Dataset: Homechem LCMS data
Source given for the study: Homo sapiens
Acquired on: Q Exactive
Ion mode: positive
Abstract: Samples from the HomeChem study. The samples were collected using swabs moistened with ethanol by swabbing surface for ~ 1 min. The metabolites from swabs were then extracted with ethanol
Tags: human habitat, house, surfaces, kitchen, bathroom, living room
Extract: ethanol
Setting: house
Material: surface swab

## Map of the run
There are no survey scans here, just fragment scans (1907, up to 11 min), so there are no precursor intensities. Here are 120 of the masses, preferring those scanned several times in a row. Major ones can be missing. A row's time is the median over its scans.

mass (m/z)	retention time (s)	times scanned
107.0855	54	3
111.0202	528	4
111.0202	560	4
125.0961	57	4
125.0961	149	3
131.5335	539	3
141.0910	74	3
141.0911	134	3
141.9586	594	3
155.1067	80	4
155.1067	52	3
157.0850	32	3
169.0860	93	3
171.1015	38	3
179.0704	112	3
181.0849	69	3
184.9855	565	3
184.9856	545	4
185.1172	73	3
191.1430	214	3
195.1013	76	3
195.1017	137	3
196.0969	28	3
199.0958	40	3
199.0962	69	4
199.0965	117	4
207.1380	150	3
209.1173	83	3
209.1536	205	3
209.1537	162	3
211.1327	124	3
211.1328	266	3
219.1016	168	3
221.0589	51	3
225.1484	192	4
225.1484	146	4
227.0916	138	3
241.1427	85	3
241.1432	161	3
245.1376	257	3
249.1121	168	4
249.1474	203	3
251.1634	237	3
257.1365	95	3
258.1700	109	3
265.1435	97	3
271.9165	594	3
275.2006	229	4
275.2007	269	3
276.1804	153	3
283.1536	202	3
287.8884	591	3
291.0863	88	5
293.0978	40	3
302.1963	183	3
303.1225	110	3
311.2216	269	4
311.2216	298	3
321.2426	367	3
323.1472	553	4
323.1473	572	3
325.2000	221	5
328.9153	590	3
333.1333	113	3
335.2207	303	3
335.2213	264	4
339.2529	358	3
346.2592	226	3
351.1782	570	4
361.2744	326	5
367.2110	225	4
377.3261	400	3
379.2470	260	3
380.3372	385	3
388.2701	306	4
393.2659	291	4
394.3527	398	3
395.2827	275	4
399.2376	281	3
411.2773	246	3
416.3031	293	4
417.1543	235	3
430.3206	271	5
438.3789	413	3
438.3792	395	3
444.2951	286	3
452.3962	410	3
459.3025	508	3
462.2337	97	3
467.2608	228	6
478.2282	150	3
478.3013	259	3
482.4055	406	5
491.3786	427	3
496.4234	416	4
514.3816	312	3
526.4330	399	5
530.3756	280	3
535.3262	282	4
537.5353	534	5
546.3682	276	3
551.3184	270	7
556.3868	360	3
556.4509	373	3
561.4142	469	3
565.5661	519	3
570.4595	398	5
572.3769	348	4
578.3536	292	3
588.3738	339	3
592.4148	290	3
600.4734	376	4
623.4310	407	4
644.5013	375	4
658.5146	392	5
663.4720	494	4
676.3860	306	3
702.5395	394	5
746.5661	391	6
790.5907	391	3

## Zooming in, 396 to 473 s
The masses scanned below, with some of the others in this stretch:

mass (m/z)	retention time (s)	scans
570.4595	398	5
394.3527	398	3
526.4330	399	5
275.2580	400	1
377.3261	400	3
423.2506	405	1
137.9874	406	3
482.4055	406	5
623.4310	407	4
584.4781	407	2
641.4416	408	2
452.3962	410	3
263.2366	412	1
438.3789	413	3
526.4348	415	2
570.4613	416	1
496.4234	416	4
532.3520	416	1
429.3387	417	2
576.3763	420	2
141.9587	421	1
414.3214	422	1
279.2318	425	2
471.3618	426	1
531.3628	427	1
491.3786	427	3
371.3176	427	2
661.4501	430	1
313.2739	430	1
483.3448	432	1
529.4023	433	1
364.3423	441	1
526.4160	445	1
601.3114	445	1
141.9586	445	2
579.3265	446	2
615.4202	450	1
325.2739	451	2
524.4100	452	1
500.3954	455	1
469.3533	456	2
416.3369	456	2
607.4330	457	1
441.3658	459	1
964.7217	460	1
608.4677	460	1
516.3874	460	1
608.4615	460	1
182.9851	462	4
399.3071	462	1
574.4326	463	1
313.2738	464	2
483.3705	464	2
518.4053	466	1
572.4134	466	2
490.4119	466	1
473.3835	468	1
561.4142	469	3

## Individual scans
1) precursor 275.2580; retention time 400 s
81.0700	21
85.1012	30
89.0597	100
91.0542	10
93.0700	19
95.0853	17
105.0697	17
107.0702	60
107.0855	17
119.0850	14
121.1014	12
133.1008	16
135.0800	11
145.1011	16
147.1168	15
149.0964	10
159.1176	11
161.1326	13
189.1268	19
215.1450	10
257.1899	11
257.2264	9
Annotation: Tentatively 2-(2-dodecoxyethoxy)ethanol, CCCCCCCCCCCCOCCOCCO or a related isomer (C16H34O3, [M+H]+). Confidence 0.50.
Candidates for C16H34O3 [M+H]+, with the chance of each: 2-(2-dodecoxyethoxy)ethanol, CCCCCCCCCCCCOCCOCCO, p=36%; none of these, p=64%
Peak formulas, by exact mass: 107.0855 C8H11+; 107.0702 C4H11O3+; 95.0853 C7H11+; 93.0700 C7H9+; 85.1012 C6H13+; 81.0700 C6H9+

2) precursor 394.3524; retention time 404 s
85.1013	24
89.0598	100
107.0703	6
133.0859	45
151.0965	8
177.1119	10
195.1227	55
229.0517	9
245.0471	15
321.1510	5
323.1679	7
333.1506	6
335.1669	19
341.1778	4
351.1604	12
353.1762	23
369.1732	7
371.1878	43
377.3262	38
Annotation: C21H48NO5+; most likely C21H44O5 as [M+NH4]+. No structure assigned. This scan alone may not settle the call. Confidence 0.91.
Candidates for C21H44O5 [M+NH4]+, with the chance of each: 2-[2-[2-(2-tridecoxyethoxy)ethoxy]ethoxy]ethanol, CCCCCCCCCCCCCOCCOCCOCCOCCO, p=12%; 2-[2-[2-(2-tridecan-7-yloxyethoxy)ethoxy]ethoxy]ethanol, CCCCCCC(CCCCCC)OCCOCCOCCOCCO, p=6%; CCCCCCCCCCCC(C)OCCOCCOCCOCCO (in silico), p=4%; none of these, p=78%
Peak formulas, by exact mass: 377.3262 C21H45O5+; 195.1227 C8H19O5+; 151.0965 C6H15O4+; 107.0703 C4H11O3+; 85.1013 C6H13+

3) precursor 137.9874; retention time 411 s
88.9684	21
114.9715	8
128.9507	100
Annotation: Reads as inorganic or metal-containing ion. Confidence 0.80.

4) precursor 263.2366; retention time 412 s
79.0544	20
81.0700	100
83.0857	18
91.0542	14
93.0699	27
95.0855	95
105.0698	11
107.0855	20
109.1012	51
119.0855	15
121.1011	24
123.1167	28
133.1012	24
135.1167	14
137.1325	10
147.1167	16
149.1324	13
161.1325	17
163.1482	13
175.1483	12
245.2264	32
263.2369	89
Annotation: Composition C18H31O+; not identified further. Confidence 1.00.
Peak formulas, by exact mass: 263.2369 C18H31O+ precursor; 245.2264 C18H29+; 175.1483 C13H19+; 163.1482 C12H19+; 161.1325 C12H17+; 149.1324 C11H17+; 147.1167 C11H15+; 137.1325 C10H17+; 135.1167 C10H15+; 123.1167 C9H15+; 119.0855 C9H11+; 109.1012 C8H13+; 107.0855 C8H11+; 105.0698 C8H9+; 95.0855 C7H11+; 93.0699 C7H9+; 91.0542 C7H7+; 83.0857 C6H11+; 81.0700 C6H9+; 79.0544 C6H7+

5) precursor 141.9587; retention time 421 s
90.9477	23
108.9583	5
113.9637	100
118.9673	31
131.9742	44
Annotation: Reads as inorganic or metal-containing ion. Confidence 0.80.

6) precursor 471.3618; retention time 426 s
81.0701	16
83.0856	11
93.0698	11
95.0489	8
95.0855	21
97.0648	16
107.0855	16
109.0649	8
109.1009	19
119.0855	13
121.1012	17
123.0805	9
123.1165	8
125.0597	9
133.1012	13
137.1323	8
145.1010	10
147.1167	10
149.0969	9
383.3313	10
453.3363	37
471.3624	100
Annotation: Low-mass fragments fit 147.1167 C11H15+, 145.1010 C11H13+, 137.1323 C10H17+, 125.0597 C7H9O2+, 123.1165 C9H15+, 119.0855 C9H11+, 109.1009 C8H13+, 109.0649 C7H9O+, 107.0855 C8H11+, 97.0648 C6H9O+, 95.0855 C7H11+, 95.0489 C6H7O+, 93.0698 C7H9+, 83.0856 C6H11+, 81.0701 C6H9+.

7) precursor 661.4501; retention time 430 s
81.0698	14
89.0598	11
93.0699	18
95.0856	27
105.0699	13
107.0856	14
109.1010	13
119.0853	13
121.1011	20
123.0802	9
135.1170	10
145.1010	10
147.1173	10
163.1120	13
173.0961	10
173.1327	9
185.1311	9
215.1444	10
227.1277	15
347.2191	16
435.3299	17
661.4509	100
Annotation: Low-mass fragments fit 173.1327 C13H17+, 163.1120 C11H15O+, 147.1173 C11H15+, 145.1010 C11H13+, 135.1170 C10H15+, 119.0853 C9H11+, 109.1010 C8H13+, 107.0856 C8H11+, 105.0699 C8H9+, 95.0856 C7H11+, 93.0699 C7H9+, 89.0598 C4H9O2+, 81.0698 C6H9+.

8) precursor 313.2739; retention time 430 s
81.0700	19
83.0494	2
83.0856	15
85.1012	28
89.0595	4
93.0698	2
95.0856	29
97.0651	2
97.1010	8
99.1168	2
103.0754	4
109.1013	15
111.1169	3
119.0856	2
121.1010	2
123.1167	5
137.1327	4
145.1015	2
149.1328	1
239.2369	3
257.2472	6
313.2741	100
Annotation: Likely the lipid MG 16:0 (C19H38O4, [M+H-H2O]+). Confidence 0.77.
Peak formulas, by exact mass: 313.2741 C19H37O3+ precursor; 257.2472 C16H33O2+; 239.2369 C16H31O+; 149.1328 C11H17+; 145.1015 C11H13+; 137.1327 C10H17+; 123.1167 C9H15+; 119.0856 C9H11+; 111.1169 C8H15+; 109.1013 C8H13+; 103.0754 C5H11O2+; 99.1168 C7H15+; 97.1010 C7H13+; 97.0651 C6H9O+; 95.0856 C7H11+; 93.0698 C7H9+; 85.1012 C6H13+; 83.0856 C6H11+; 83.0494 C5H7O+; 81.0700 C6H9+

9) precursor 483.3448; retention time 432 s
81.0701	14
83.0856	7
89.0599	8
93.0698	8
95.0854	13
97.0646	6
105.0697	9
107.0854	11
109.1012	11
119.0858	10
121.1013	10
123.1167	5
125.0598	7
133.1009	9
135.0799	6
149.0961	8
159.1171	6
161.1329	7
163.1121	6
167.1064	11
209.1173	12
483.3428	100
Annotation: C29H48NaO4+; most likely C29H48O4 as [M+Na]+. No structure assigned. Another ion of the same compound would help confirm this. Confidence 0.72.
Peak formulas, by exact mass: 483.3428 C29H48NaO4+ precursor; 209.1173 C12H17O3+; 167.1064 C10H15O2+; 163.1121 C11H15O+; 161.1329 C12H17+; 159.1171 C12H15+; 149.0961 C10H13O+; 125.0598 C7H9O2+; 123.1167 C9H15+; 119.0858 C9H11+; 109.1012 C8H13+; 107.0854 C8H11+; 105.0697 C8H9+; 97.0646 C6H9O+; 95.0854 C7H11+; 93.0698 C7H9+; 83.0856 C6H11+; 81.0701 C6H9+

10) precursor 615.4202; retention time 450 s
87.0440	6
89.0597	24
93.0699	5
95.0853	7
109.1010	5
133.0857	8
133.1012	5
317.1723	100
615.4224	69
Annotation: Low-mass fragments fit 95.0853 C7H11+, 89.0597 C4H9O2+, 87.0440 C4H7O2+.

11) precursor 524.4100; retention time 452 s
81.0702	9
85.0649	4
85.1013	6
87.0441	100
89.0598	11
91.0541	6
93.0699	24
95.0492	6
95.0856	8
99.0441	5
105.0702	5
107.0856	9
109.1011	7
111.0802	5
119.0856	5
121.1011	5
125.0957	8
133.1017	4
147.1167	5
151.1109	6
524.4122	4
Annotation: Best ion formula, uncertain: C34H54NO3+. Another ion of the same compound would help confirm this. Confidence 0.77.
Peak formulas, by exact mass: 524.4122 C34H54NO3+ precursor; 151.1109 C10H15O+; 147.1167 C11H15+; 119.0856 C9H11+; 111.0802 C7H11O+; 109.1011 C8H13+; 107.0856 C8H11+; 105.0702 C8H9+; 99.0441 C5H7O2+; 95.0856 C7H11+; 95.0492 C6H7O+; 93.0699 C7H9+; 91.0541 C7H7+; 87.0441 C4H7O2+; 85.1013 C6H13+; 85.0649 C5H9O+; 81.0702 C6H9+

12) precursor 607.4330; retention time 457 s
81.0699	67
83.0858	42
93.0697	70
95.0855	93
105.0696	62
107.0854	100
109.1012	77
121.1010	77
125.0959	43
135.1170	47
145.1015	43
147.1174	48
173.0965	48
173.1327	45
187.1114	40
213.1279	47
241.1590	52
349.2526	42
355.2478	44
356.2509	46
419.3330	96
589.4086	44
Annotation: Best ion formula, uncertain: C39H59O5+. This scan alone may not settle the call. Confidence 0.77.
Peak formulas, by exact mass: 356.2509 C27H32+•; 355.2478 C20H35O5+; 349.2526 C25H33O+; 241.1590 C17H21O+; 213.1279 C15H17O+; 187.1114 C13H15O+; 173.1327 C13H17+; 173.0965 C12H13O+; 147.1174 C11H15+; 145.1015 C11H13+; 135.1170 C10H15+; 109.1012 C8H13+; 107.0854 C8H11+; 105.0696 C8H9+; 95.0855 C7H11+; 93.0697 C7H9+; 83.0858 C6H11+; 81.0699 C6H9+

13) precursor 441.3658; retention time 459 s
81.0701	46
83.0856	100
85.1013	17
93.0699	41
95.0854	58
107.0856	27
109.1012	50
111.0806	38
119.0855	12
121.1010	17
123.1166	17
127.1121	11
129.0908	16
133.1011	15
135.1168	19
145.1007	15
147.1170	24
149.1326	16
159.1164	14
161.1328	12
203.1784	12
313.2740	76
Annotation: Low-mass fragments fit 161.1328 C12H17+, 159.1164 C12H15+, 149.1326 C11H17+, 147.1170 C11H15+, 145.1007 C11H13+, 135.1168 C10H15+, 129.0908 C7H13O2+, 127.1121 C8H15O+, 123.1166 C9H15+, 119.0855 C9H11+, 111.0806 C7H11O+, 109.1012 C8H13+, 107.0856 C8H11+, 95.0854 C7H11+, 93.0699 C7H9+, 85.1013 C6H13+, 83.0856 C6H11+, 81.0701 C6H9+.

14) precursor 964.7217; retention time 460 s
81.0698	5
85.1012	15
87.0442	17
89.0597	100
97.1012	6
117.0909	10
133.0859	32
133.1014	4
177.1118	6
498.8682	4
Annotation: Low-mass fragments fit 117.0909 C6H13O2+, 97.1012 C7H13+, 89.0597 C4H9O2+, 87.0442 C4H7O2+, 85.1012 C6H13+, 81.0698 C6H9+.

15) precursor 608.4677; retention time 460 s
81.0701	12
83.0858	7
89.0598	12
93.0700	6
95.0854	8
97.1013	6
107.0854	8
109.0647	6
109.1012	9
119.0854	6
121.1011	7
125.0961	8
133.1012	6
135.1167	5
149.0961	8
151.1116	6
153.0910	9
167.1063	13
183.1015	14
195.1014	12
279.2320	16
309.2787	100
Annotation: Ranked ion formulas (unconfirmed): C39H62NO4+, score 0.86. If C39H62NO4+: assigned ions: 309.2787 C20H37O2+, 279.2320 C18H31O2+, 195.1014 C11H15O3+, 183.1015 C10H15O3+, 167.1063 C10H15O2+, 153.0910 C9H13O2+, 151.1116 C10H15O+, 149.0961 C10H13O+, 135.1167 C10H15+, 119.0854 C9H11+, 109.1012 C8H13+, 109.0647 C7H9O+, 107.0854 C8H11+, 97.1013 C7H13+, 95.0854 C7H11+, 93.0700 C7H9+, 83.0858 C6H11+, 81.0701 C6H9+.

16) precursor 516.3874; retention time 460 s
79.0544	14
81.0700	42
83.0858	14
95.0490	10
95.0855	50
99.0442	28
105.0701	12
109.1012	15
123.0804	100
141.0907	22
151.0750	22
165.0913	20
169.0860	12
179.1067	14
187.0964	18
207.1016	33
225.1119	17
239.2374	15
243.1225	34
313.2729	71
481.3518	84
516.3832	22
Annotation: Best ion formula, uncertain: C28H54NO7+.
Peak formulas, by exact mass: 516.3832 C28H54NO7+ precursor; 481.3518 C28H49O6+; 313.2729 C19H37O3+; 243.1225 C12H19O5+; 239.2374 C16H31O+; 225.1119 C12H17O4+; 207.1016 C12H15O3+; 187.0964 C9H15O4+; 179.1067 C11H15O2+; 169.0860 C9H13O3+; 165.0913 C10H13O2+; 151.0750 C9H11O2+; 141.0907 C8H13O2+; 109.1012 C8H13+; 105.0701 C8H9+; 99.0442 C5H7O2+; 95.0855 C7H11+; 95.0490 C6H7O+; 83.0858 C6H11+; 81.0700 C6H9+; 79.0544 C6H7+

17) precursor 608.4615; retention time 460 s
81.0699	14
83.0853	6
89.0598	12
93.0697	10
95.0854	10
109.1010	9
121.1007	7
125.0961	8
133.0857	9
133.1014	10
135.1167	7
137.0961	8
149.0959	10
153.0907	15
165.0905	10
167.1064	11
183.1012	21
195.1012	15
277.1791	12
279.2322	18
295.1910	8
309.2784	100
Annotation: Low-mass fragments fit 149.0959 C10H13O+, 137.0961 C9H13O+, 135.1167 C10H15+, 109.1010 C8H13+, 95.0854 C7H11+, 93.0697 C7H9+, 89.0598 C4H9O2+, 83.0853 C6H11+, 81.0699 C6H9+.

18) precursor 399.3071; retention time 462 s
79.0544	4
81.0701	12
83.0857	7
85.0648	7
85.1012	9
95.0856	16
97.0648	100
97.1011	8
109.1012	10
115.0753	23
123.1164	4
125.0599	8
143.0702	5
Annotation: Low-mass fragments fit 143.0702 C7H11O3+, 125.0599 C7H9O2+, 115.0753 C6H11O2+, 109.1012 C8H13+, 97.1011 C7H13+, 97.0648 C6H9O+, 95.0856 C7H11+, 85.1012 C6H13+, 85.0648 C5H9O+, 83.0857 C6H11+, 81.0701 C6H9+.

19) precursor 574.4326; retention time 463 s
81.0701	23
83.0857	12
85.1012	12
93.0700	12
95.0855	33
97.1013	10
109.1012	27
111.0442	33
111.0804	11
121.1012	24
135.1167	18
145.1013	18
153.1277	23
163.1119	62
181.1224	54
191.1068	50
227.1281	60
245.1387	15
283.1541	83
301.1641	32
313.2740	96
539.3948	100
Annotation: Best ion formula, uncertain: C31H60NO8+.
Peak formulas, by exact mass: 539.3948 C31H55O7+; 313.2740 C19H37O3+; 301.1641 C15H25O6+; 283.1541 C15H23O5+; 245.1387 C12H21O5+; 227.1281 C12H19O4+; 191.1068 C12H15O2+; 181.1224 C11H17O2+; 163.1119 C11H15O+; 153.1277 C10H17O+; 145.1013 C11H13+; 135.1167 C10H15+; 111.0804 C7H11O+; 111.0442 C6H7O2+; 109.1012 C8H13+; 97.1013 C7H13+; 95.0855 C7H11+; 93.0700 C7H9+; 85.1012 C6H13+; 83.0857 C6H11+; 81.0701 C6H9+

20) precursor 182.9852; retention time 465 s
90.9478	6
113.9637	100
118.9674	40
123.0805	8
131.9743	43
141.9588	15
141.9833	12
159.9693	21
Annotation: Reads as inorganic or metal-containing ion. Confidence 0.80.

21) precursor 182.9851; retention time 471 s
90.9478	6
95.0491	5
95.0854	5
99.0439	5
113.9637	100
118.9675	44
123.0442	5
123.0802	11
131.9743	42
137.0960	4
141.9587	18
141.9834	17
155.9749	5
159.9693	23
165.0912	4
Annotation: Reads as inorganic or metal-containing ion. Confidence 0.80.

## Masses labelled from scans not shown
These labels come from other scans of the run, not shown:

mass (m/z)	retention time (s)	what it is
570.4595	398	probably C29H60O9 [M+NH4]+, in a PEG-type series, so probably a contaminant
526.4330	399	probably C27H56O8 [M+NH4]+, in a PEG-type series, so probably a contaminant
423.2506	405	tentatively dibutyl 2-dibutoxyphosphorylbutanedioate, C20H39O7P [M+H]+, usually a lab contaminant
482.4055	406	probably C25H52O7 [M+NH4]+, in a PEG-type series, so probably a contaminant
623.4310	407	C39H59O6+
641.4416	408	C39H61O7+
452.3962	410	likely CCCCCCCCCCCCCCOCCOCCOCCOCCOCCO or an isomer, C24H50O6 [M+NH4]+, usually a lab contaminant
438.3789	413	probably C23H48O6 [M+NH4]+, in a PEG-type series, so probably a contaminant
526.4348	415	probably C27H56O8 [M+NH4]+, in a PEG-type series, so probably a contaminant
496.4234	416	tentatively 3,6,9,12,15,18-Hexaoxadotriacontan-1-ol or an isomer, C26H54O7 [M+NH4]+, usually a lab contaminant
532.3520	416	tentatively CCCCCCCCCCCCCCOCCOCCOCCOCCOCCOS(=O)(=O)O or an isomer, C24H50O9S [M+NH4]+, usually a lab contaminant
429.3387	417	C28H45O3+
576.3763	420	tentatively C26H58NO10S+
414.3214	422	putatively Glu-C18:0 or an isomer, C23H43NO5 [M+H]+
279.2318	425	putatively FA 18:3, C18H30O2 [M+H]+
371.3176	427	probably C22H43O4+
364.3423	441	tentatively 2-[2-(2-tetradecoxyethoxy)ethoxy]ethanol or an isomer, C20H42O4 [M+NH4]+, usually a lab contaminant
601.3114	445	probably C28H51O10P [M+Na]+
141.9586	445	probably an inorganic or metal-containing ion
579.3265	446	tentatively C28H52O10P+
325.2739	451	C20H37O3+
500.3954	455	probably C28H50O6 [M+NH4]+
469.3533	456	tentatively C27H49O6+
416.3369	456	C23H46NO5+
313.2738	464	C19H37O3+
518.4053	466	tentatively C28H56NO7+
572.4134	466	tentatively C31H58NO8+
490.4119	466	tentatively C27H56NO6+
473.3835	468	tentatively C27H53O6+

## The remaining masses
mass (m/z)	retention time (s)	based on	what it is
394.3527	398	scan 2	probably C21H44O5 [M+NH4]+, in a PEG-type series, so probably a contaminant
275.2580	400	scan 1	tentatively 2-(2-dodecoxyethoxy)ethanol or an isomer, C16H34O3 [M+H]+, usually a lab contaminant
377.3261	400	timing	probably [M+H]+ of the molecule that gives 394.3527 (C21H44O5), in a PEG-type series, so probably a contaminant
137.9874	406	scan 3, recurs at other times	probably an inorganic or metal-containing ion (perhaps background, or a peak's tail)
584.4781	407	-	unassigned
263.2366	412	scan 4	C18H31O+
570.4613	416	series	probably an ethoxylated polymer, in a series 44.026 Da apart in neutral mass
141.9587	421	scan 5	probably an inorganic or metal-containing ion
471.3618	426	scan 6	unassigned
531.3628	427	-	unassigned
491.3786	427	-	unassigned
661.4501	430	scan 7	unassigned
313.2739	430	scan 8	likely MG 16:0, C19H38O4 [M+H-H2O]+
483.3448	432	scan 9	probably C29H48O4 [M+Na]+
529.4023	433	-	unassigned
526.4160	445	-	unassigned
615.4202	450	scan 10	unassigned
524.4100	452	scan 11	tentatively C34H54NO3+
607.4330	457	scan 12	tentatively C39H59O5+
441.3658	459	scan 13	unassigned
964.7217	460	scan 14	unassigned
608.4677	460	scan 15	unassigned
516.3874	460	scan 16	tentatively C28H54NO7+
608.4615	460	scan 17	unassigned
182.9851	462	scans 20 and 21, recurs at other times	probably an inorganic or metal-containing ion (perhaps background, or a peak's tail)
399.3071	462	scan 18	unassigned
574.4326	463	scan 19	tentatively C31H60NO8+
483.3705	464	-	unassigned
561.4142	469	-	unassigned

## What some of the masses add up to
- At 398 s, 2 masses probably come from one molecule, C21H44O5, in a PEG-type series, so probably a contaminant: 394.3527 [M+NH4]+ and 377.3261 [M+H]+.